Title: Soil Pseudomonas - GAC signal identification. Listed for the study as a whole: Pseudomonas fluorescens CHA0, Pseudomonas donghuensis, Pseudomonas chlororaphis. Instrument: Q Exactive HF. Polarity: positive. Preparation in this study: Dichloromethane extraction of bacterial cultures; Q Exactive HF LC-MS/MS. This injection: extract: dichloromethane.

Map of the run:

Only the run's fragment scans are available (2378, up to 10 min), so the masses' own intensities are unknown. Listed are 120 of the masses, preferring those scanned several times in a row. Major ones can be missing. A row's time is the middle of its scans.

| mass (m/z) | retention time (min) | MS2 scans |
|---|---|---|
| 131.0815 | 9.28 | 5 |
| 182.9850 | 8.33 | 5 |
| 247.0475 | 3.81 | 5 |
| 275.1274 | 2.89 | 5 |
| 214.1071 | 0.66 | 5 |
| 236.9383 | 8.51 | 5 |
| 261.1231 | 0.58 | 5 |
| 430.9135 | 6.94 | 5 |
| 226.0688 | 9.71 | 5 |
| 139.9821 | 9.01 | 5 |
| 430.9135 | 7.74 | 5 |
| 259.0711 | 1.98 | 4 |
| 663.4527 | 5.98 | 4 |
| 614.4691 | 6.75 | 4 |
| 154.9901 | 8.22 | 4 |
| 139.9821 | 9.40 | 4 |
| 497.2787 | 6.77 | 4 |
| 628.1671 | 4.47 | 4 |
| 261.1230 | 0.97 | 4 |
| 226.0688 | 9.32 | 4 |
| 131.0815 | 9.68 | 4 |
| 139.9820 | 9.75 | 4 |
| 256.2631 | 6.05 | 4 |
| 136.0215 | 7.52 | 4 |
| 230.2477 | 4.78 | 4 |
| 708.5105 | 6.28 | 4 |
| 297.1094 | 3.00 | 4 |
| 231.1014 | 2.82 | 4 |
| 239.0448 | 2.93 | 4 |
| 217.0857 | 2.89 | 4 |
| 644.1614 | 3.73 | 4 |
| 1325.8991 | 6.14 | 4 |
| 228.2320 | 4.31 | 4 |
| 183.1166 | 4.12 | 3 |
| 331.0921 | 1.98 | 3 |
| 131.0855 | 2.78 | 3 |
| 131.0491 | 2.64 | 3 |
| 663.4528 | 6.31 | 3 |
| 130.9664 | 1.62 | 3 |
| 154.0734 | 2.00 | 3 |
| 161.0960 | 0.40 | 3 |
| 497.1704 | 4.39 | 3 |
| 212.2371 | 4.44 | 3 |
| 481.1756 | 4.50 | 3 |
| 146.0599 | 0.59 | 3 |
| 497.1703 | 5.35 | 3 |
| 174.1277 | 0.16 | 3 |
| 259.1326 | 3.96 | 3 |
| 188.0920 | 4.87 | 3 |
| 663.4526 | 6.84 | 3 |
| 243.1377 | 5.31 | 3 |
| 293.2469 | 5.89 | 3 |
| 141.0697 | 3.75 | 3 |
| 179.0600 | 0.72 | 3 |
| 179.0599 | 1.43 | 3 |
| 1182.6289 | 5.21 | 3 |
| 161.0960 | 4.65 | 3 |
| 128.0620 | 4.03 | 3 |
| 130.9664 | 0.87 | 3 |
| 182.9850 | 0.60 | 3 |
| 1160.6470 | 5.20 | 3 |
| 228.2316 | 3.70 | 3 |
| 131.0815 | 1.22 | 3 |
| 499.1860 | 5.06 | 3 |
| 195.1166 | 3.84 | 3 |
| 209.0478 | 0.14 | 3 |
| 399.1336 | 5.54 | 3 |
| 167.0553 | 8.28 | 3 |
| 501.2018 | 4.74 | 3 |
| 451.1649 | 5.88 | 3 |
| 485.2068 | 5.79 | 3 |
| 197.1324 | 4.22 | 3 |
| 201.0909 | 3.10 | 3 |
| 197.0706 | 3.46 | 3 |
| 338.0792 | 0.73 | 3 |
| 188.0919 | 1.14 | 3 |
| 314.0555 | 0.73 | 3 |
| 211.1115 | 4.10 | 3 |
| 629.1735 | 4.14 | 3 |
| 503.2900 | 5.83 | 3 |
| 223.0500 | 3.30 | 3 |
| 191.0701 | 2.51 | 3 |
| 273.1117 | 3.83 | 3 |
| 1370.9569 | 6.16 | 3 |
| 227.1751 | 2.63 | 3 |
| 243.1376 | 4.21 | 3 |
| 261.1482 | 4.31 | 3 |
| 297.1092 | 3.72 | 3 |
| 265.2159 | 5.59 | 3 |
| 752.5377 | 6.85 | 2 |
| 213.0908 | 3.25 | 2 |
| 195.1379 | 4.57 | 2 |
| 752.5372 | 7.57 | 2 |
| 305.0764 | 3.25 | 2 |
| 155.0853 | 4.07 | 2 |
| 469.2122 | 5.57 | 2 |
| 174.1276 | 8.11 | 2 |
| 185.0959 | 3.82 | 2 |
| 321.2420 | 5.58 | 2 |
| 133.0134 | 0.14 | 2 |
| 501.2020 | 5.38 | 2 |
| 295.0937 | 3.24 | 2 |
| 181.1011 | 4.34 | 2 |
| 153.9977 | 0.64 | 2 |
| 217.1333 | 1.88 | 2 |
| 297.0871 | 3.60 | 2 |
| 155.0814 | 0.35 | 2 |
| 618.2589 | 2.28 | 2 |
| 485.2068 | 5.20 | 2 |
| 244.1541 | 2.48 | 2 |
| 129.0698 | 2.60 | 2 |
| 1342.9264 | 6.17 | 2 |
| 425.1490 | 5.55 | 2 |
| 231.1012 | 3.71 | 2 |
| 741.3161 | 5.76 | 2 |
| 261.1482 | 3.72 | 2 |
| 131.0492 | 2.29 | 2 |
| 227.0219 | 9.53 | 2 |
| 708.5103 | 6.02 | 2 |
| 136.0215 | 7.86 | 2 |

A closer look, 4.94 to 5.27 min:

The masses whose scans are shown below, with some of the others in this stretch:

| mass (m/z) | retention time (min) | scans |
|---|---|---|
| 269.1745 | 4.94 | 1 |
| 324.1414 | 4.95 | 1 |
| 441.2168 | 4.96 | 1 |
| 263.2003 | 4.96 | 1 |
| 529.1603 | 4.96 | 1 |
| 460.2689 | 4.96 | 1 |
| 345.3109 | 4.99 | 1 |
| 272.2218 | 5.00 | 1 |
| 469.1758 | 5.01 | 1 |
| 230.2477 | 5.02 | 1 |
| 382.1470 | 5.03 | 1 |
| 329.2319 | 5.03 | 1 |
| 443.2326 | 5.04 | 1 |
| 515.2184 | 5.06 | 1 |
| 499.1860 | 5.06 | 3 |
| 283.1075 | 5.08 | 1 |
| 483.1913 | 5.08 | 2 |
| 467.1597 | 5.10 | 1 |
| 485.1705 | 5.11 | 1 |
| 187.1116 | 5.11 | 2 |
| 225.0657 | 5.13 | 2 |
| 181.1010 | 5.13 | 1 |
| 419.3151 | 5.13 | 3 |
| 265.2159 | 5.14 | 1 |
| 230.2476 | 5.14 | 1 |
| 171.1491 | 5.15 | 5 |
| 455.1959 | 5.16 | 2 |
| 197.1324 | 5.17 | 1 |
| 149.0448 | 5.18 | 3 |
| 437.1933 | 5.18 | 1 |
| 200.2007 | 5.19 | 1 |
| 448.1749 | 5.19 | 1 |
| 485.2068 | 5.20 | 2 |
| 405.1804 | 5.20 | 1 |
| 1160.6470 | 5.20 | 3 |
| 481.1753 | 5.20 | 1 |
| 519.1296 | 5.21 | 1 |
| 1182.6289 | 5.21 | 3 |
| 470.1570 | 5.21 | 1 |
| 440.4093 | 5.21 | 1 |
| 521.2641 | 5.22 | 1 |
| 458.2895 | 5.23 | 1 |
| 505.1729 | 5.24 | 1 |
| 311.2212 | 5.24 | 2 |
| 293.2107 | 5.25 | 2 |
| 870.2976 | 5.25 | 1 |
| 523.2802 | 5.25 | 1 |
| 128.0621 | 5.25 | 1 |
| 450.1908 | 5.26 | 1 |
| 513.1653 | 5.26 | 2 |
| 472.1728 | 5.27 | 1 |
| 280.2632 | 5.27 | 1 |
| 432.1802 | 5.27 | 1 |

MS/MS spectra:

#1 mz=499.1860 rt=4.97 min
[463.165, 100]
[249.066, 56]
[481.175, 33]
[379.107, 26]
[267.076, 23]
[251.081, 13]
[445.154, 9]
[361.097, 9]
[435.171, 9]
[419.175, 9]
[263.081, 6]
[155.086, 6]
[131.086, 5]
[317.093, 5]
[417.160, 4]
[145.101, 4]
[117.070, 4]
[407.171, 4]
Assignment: Likely formula C29H26N2O6 ([M+H]+, ion C29H27N2O6+).
Fragment ions: 481.175 C29H25N2O5+ (H2O lost); 463.165 C29H23N2O4+ (2 H2O lost); 445.154 C29H21N2O3+ (3 H2O lost); 435.171 C28H23N2O3+ (CH2O2 + H2O lost); 419.175 C28H23N2O2+ (CH4O4 lost); 417.160 C28H21N2O2+; 317.093 C19H13N2O3+; 267.076 C15H11N2O3+; 263.081 C16H11N2O2+; 251.081 C15H11N2O2+; 249.066 C15H9N2O2+; 155.086 C12H11+; 131.086 C10H11+

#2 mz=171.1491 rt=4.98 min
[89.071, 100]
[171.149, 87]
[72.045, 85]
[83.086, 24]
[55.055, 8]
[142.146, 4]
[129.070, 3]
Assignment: Likely formula C9H18N2O ([M+H]+, ion C9H19N2O+).
Fragment ions: 171.149 C9H19N2O+ precursor; 89.071 C3H9N2O+ (C6H10 lost); 83.086 C6H11+ (C3H8N2O lost); 72.045 C3H6NO+ (C6H13N lost); 55.055 C4H7+
Possible structures for C9H18N2O [M+H]+ (probability): 3-Cyclohexyl-1,1-dimethylurea, CN(C)C(=O)NC1CCCCC1, p=28%; something else, p=72%

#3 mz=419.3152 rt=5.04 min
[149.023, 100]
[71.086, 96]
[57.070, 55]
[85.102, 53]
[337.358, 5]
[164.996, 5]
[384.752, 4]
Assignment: Likely formula C26H42O4 ([M+H]+, ion C26H43O4+).
Fragment ions: 149.023 C8H5O3+; 85.102 C6H13+; 71.086 C5H11+; 57.070 C4H9+

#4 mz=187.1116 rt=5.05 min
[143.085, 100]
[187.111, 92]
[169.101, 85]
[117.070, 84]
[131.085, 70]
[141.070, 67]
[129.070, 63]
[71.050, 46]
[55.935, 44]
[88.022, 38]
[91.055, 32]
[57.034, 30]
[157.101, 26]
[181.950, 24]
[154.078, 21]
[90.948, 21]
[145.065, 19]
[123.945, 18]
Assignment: Ion formula C13H15O+; adduct and structure open.
Fragment ions: 187.111 C13H15O+ precursor; 169.101 C13H13+ (H2O lost); 157.101 C12H13+ (CH2O lost); 154.078 C12H10+•; 145.065 C10H9O+ (C3H6 lost); 143.085 C11H11+ (C2H4O lost); 141.070 C11H9+ (C2H6O lost); 131.085 C10H11+ (C3H4O lost); 129.070 C10H9+ (C3H6O lost); 117.070 C9H9+ (C4H6O lost); 91.055 C7H7+ (C6H8O lost); 71.050 C4H7O+; 57.034 C3H5O+

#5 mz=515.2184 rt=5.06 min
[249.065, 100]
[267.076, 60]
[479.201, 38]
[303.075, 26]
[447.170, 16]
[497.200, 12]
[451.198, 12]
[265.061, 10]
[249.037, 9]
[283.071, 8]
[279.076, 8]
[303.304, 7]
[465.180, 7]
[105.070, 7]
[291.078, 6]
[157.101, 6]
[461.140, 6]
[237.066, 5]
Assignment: Low-mass fragments fit 105.070 C8H9+. No confident formula. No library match.

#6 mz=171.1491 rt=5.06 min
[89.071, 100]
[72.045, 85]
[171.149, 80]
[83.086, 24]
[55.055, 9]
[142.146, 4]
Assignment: Likely formula C9H18N2O ([M+H]+, ion C9H19N2O+).
Fragment ions: 171.149 C9H19N2O+ precursor; 89.071 C3H9N2O+ (C6H10 lost); 83.086 C6H11+ (C3H8N2O lost); 72.045 C3H6NO+ (C6H13N lost); 55.055 C4H7+
Possible structures for C9H18N2O [M+H]+ (probability): 3-Cyclohexyl-1,1-dimethylurea, CN(C)C(=O)NC1CCCCC1, p=28%; something else, p=72%

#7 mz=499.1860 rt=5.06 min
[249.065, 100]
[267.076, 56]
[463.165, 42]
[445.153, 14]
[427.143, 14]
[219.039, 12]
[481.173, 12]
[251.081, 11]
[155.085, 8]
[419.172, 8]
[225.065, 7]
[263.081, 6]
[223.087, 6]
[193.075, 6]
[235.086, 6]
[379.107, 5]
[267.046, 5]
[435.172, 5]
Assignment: Tentative composition C29H27N2O6+.
Fragment ions: 463.165 C29H23N2O4+ (2 H2O lost); 445.153 C26H23NO6+•; 435.172 C28H23N2O3+ (CH2O2 + H2O lost); 427.143 C26H21NO5+•; 379.107 C24H15N2O3+; 267.076 C15H11N2O3+; 263.081 C16H11N2O2+; 251.081 C15H11N2O2+; 249.065 C15H9N2O2+; 235.086 C15H11N2O+; 223.087 C14H11N2O+; 219.039 C10H7N2O4+; 193.075 C13H9N2+; 155.085 C12H11+

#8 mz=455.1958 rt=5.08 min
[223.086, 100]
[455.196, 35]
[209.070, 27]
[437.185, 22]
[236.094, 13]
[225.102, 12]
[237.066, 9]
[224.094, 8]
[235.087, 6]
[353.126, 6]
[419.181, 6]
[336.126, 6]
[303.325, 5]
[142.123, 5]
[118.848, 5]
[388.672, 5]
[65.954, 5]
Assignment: Formula only (level 4): C21H23FN8O3, [M+H]+.
Fragment ions: 455.196 C21H24FN8O3+ precursor; 437.185 C21H22FN8O2+ (H2O lost); 353.126 C19H13N8+; 336.126 C18H15FN5O+; 237.066 C14H9N2O2+; 235.087 C15H11N2O+; 225.102 C14H13N2O+; 224.094 C9H11FN5O+; 142.123 C8H16NO+

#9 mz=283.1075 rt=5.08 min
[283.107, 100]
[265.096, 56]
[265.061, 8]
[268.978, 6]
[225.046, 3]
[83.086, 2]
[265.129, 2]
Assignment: Likely formula C16H14N2O3 ([M+H]+, ion C16H15N2O3+).

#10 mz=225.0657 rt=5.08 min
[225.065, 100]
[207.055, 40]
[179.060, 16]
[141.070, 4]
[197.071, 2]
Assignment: Likely phenazine-1-carboxylic acid, O=C(O)c1cccc2nc3ccccc3nc12 (C13H8N2O2, [M+H]+). Class: Diazanaphthalenes.
Fragment ions: 225.065 C13H9N2O2+ precursor; 207.055 C13H7N2O+ (H2O lost); 197.071 C12H9N2O+ (CO lost); 179.060 C12H7N2+ (CH2O2 lost); 141.070 C11H9+ (C2N2O2 lost)
Possible structures for C13H8N2O2 [M+H]+ (probability): phenazine-1-carboxylic acid, O=C(O)c1cccc2nc3ccccc3nc12, p=90%; something else, p=10%

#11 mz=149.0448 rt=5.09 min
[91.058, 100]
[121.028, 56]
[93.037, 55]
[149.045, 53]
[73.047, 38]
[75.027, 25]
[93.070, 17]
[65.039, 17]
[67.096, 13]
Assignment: No confident formula. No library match.

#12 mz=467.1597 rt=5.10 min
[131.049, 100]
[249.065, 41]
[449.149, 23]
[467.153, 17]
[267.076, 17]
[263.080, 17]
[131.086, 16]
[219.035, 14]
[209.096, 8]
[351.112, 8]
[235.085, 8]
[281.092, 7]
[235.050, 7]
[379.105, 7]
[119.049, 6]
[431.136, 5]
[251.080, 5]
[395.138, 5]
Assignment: Tentative composition C28H23N2O5+.
Fragment ions: 395.138 C25H19N2O3+ (C3H4O2 lost); 281.092 C16H13N2O3+; 267.076 C15H11N2O3+; 249.065 C15H9N2O2+; 209.096 C15H13O+; 131.086 C10H11+; 131.049 C9H7O+; 119.049 C8H7O+

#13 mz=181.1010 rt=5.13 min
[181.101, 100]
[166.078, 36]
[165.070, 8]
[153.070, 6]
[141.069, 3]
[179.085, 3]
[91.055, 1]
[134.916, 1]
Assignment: Ion formula C14H13+; adduct and structure open.
Fragment ions: 181.101 C14H13+ precursor; 166.078 C13H10+•; 165.070 C13H9+ (CH4 lost); 153.070 C12H9+ (C2H4 lost); 141.069 C11H9+ (C3H4 lost)

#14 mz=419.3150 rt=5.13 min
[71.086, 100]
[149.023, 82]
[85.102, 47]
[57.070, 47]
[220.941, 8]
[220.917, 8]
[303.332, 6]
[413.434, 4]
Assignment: Likely formula C26H42O4 ([M+H]+, ion C26H43O4+).
Fragment ions: 149.023 C8H5O3+; 85.102 C6H13+; 71.086 C5H11+; 57.070 C4H9+

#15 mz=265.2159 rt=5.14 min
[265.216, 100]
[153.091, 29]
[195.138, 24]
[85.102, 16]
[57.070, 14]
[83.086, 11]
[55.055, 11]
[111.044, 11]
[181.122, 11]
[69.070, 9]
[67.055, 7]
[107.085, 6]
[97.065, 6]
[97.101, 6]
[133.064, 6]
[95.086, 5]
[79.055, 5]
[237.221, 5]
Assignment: Ion formula C17H29O2+; adduct and structure open.
Fragment ions: 265.216 C17H29O2+ precursor; 195.138 C12H19O2+ (C5H10 lost); 181.122 C11H17O2+ (C6H12 lost); 153.091 C9H13O2+; 133.064 C9H9O+; 111.044 C6H7O2+; 107.085 C8H11+; 97.101 C7H13+; 97.065 C6H9O+; 95.086 C7H11+; 85.102 C6H13+; 83.086 C6H11+; 79.055 C6H7+; 69.070 C5H9+; 67.055 C5H7+; 57.070 C4H9+; 55.055 C4H7+

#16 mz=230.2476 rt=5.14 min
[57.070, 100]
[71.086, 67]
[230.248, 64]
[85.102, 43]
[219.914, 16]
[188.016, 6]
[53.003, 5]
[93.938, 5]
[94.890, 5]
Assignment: Ion formula C14H32NO+; adduct and structure open.
Fragment ions: 230.248 C14H32NO+ precursor; 85.102 C6H13+; 71.086 C5H11+; 57.070 C4H9+

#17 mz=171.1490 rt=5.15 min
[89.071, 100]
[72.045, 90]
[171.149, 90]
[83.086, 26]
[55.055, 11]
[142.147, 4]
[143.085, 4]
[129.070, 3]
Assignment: Likely formula C9H18N2O ([M+H]+, ion C9H19N2O+).
Fragment ions: 171.149 C9H19N2O+ precursor; 89.071 C3H9N2O+ (C6H10 lost); 83.086 C6H11+ (C3H8N2O lost); 72.045 C3H6NO+ (C6H13N lost); 55.055 C4H7+
Possible structures for C9H18N2O [M+H]+ (probability): 3-Cyclohexyl-1,1-dimethylurea, CN(C)C(=O)NC1CCCCC1, p=28%; something else, p=72%

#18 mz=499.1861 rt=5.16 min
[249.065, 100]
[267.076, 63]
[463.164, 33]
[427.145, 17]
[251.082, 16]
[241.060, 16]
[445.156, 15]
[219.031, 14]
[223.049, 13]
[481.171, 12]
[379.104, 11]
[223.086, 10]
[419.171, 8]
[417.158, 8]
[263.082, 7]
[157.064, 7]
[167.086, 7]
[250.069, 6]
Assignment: Tentative composition C29H27N2O6+.
Fragment ions: 445.156 C29H21N2O3+ (3 H2O lost); 427.145 C29H19N2O2+; 379.104 C21H17NO6+•; 267.076 C15H11N2O3+; 263.082 C16H11N2O2+; 251.082 C15H11N2O2+; 249.065 C15H9N2O2+; 223.086 C14H11N2O+; 167.086 C13H11+; 157.064 C11H9O+

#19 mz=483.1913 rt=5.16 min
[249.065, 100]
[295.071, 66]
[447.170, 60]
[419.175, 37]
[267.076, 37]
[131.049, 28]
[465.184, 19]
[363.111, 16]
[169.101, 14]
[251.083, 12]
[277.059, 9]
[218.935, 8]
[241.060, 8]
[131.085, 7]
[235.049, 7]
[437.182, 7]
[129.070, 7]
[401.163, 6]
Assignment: Mass differences fit CH2O2 + H2O to 419.175. Low-mass fragments fit 169.101 C13H13+, 131.085 C10H11+, 129.070 C10H9+. No confident formula. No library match.

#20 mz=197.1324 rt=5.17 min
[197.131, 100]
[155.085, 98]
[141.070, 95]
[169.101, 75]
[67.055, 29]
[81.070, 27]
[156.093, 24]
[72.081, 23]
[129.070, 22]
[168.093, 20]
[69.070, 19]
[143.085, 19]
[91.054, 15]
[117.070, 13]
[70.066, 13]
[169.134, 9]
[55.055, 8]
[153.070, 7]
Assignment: Precursor ion composition C15H17+; no structure assigned.
Fragment ions: 197.131 C15H17+ precursor; 169.101 C13H13+ (C2H4 lost); 168.093 C13H12+•; 156.093 C12H12+•; 155.085 C12H11+ (C3H6 lost); 153.070 C12H9+ (C3H8 lost); 143.085 C11H11+ (C4H6 lost); 141.070 C11H9+ (C4H8 lost); 129.070 C10H9+ (C5H8 lost); 117.070 C9H9+ (C6H8 lost); 91.054 C7H7+; 81.070 C6H9+; 69.070 C5H9+; 67.055 C5H7+; 55.055 C4H7+

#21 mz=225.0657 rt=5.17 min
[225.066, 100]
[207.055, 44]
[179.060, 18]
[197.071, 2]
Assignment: Likely phenazine-1-carboxylic acid, O=C(O)c1cccc2nc3ccccc3nc12 (C13H8N2O2, [M+H]+). Class: Diazanaphthalenes.
Fragment ions: 225.066 C13H9N2O2+ precursor; 207.055 C13H7N2O+ (H2O lost); 197.071 C12H9N2O+ (CO lost); 179.060 C12H7N2+ (CH2O2 lost)
Possible structures for C13H8N2O2 [M+H]+ (probability): phenazine-1-carboxylic acid, O=C(O)c1cccc2nc3ccccc3nc12, p=90%; something else, p=10%

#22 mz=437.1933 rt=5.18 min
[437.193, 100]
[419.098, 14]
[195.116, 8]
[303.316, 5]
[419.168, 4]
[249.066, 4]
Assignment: Tentative composition C24H30NaO6+. This scan alone may not settle the call.

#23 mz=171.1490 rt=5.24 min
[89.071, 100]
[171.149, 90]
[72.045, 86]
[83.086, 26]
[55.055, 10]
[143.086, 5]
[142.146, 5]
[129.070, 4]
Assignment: Likely formula C9H18N2O ([M+H]+, ion C9H19N2O+).
Fragment ions: 171.149 C9H19N2O+ precursor; 89.071 C3H9N2O+ (C6H10 lost); 83.086 C6H11+ (C3H8N2O lost); 72.045 C3H6NO+ (C6H13N lost); 55.055 C4H7+
Possible structures for C9H18N2O [M+H]+ (probability): 3-Cyclohexyl-1,1-dimethylurea, CN(C)C(=O)NC1CCCCC1, p=28%; something else, p=72%

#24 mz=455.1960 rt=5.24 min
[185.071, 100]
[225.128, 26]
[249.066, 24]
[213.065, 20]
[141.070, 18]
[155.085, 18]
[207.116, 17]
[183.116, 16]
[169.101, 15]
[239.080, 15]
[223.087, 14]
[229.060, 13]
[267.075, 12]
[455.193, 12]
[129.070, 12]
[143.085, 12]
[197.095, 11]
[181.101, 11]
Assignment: Low-mass fragments fit 169.101 C13H13+, 143.085 C11H11+, 141.070 C11H9+. No confident formula. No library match.

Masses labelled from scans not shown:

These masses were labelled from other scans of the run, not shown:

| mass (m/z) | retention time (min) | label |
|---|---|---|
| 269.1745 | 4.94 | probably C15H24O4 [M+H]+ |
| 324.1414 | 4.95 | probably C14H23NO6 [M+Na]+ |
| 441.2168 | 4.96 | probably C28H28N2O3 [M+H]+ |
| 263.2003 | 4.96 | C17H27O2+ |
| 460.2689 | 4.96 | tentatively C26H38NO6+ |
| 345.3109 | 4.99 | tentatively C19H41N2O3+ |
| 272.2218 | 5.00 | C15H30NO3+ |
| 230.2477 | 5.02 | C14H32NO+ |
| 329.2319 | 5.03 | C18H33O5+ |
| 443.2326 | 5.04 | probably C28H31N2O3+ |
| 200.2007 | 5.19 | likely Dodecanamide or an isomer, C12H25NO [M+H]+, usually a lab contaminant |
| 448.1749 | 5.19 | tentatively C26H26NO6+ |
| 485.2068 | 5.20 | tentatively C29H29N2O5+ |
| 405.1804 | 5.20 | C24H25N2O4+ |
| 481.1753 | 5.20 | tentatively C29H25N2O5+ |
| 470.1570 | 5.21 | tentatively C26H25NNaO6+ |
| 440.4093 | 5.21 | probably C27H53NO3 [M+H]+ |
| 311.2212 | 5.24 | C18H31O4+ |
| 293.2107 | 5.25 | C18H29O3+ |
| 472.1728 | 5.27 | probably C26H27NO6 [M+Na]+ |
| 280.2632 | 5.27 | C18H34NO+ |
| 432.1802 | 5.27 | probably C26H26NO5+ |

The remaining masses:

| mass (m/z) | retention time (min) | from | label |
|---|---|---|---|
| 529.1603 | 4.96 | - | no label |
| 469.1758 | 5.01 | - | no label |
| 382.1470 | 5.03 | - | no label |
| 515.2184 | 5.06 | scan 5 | no label |
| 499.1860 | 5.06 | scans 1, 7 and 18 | probably C29H26N2O6 [M+H]+ |
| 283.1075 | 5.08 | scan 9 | probably C16H14N2O3 [M+H]+ |
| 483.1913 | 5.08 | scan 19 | no label |
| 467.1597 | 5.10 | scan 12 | tentatively C28H23N2O5+ |
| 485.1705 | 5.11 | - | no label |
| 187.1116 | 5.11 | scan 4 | C13H15O+ |
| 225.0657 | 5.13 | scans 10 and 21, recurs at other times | likely phenazine-1-carboxylic acid, C13H8N2O2 [M+H]+ (perhaps background, or a peak's tail) |
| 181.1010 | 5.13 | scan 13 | C14H13+ |
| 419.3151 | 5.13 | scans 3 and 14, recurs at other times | probably C26H42O4 [M+H]+ (perhaps background, or a peak's tail) |
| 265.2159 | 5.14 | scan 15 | C17H29O2+ |
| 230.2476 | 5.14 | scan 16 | C14H32NO+ |
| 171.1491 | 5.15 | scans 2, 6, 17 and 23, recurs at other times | probably C9H18N2O [M+H]+ (perhaps background, or a peak's tail) |
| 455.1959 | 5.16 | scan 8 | probably C21H23FN8O3 [M+H]+ |
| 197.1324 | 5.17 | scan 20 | C15H17+ |
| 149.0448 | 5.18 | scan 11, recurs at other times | no label (perhaps background, or a peak's tail) |
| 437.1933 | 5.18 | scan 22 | tentatively C24H30NaO6+ |
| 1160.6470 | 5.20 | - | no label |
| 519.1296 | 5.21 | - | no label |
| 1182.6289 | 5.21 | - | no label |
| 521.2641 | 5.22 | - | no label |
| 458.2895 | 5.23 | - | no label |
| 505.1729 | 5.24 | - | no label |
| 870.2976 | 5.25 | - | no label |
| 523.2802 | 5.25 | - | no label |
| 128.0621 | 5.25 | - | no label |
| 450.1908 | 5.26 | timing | probably [M+H]+ of the molecule that gives 472.1728 (C26H27NO6) |
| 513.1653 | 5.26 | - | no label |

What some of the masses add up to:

- At 5.27 min, 2 masses probably come from one molecule, C26H27NO6: 472.1728 [M+Na]+ and 450.1908 [M+H]+.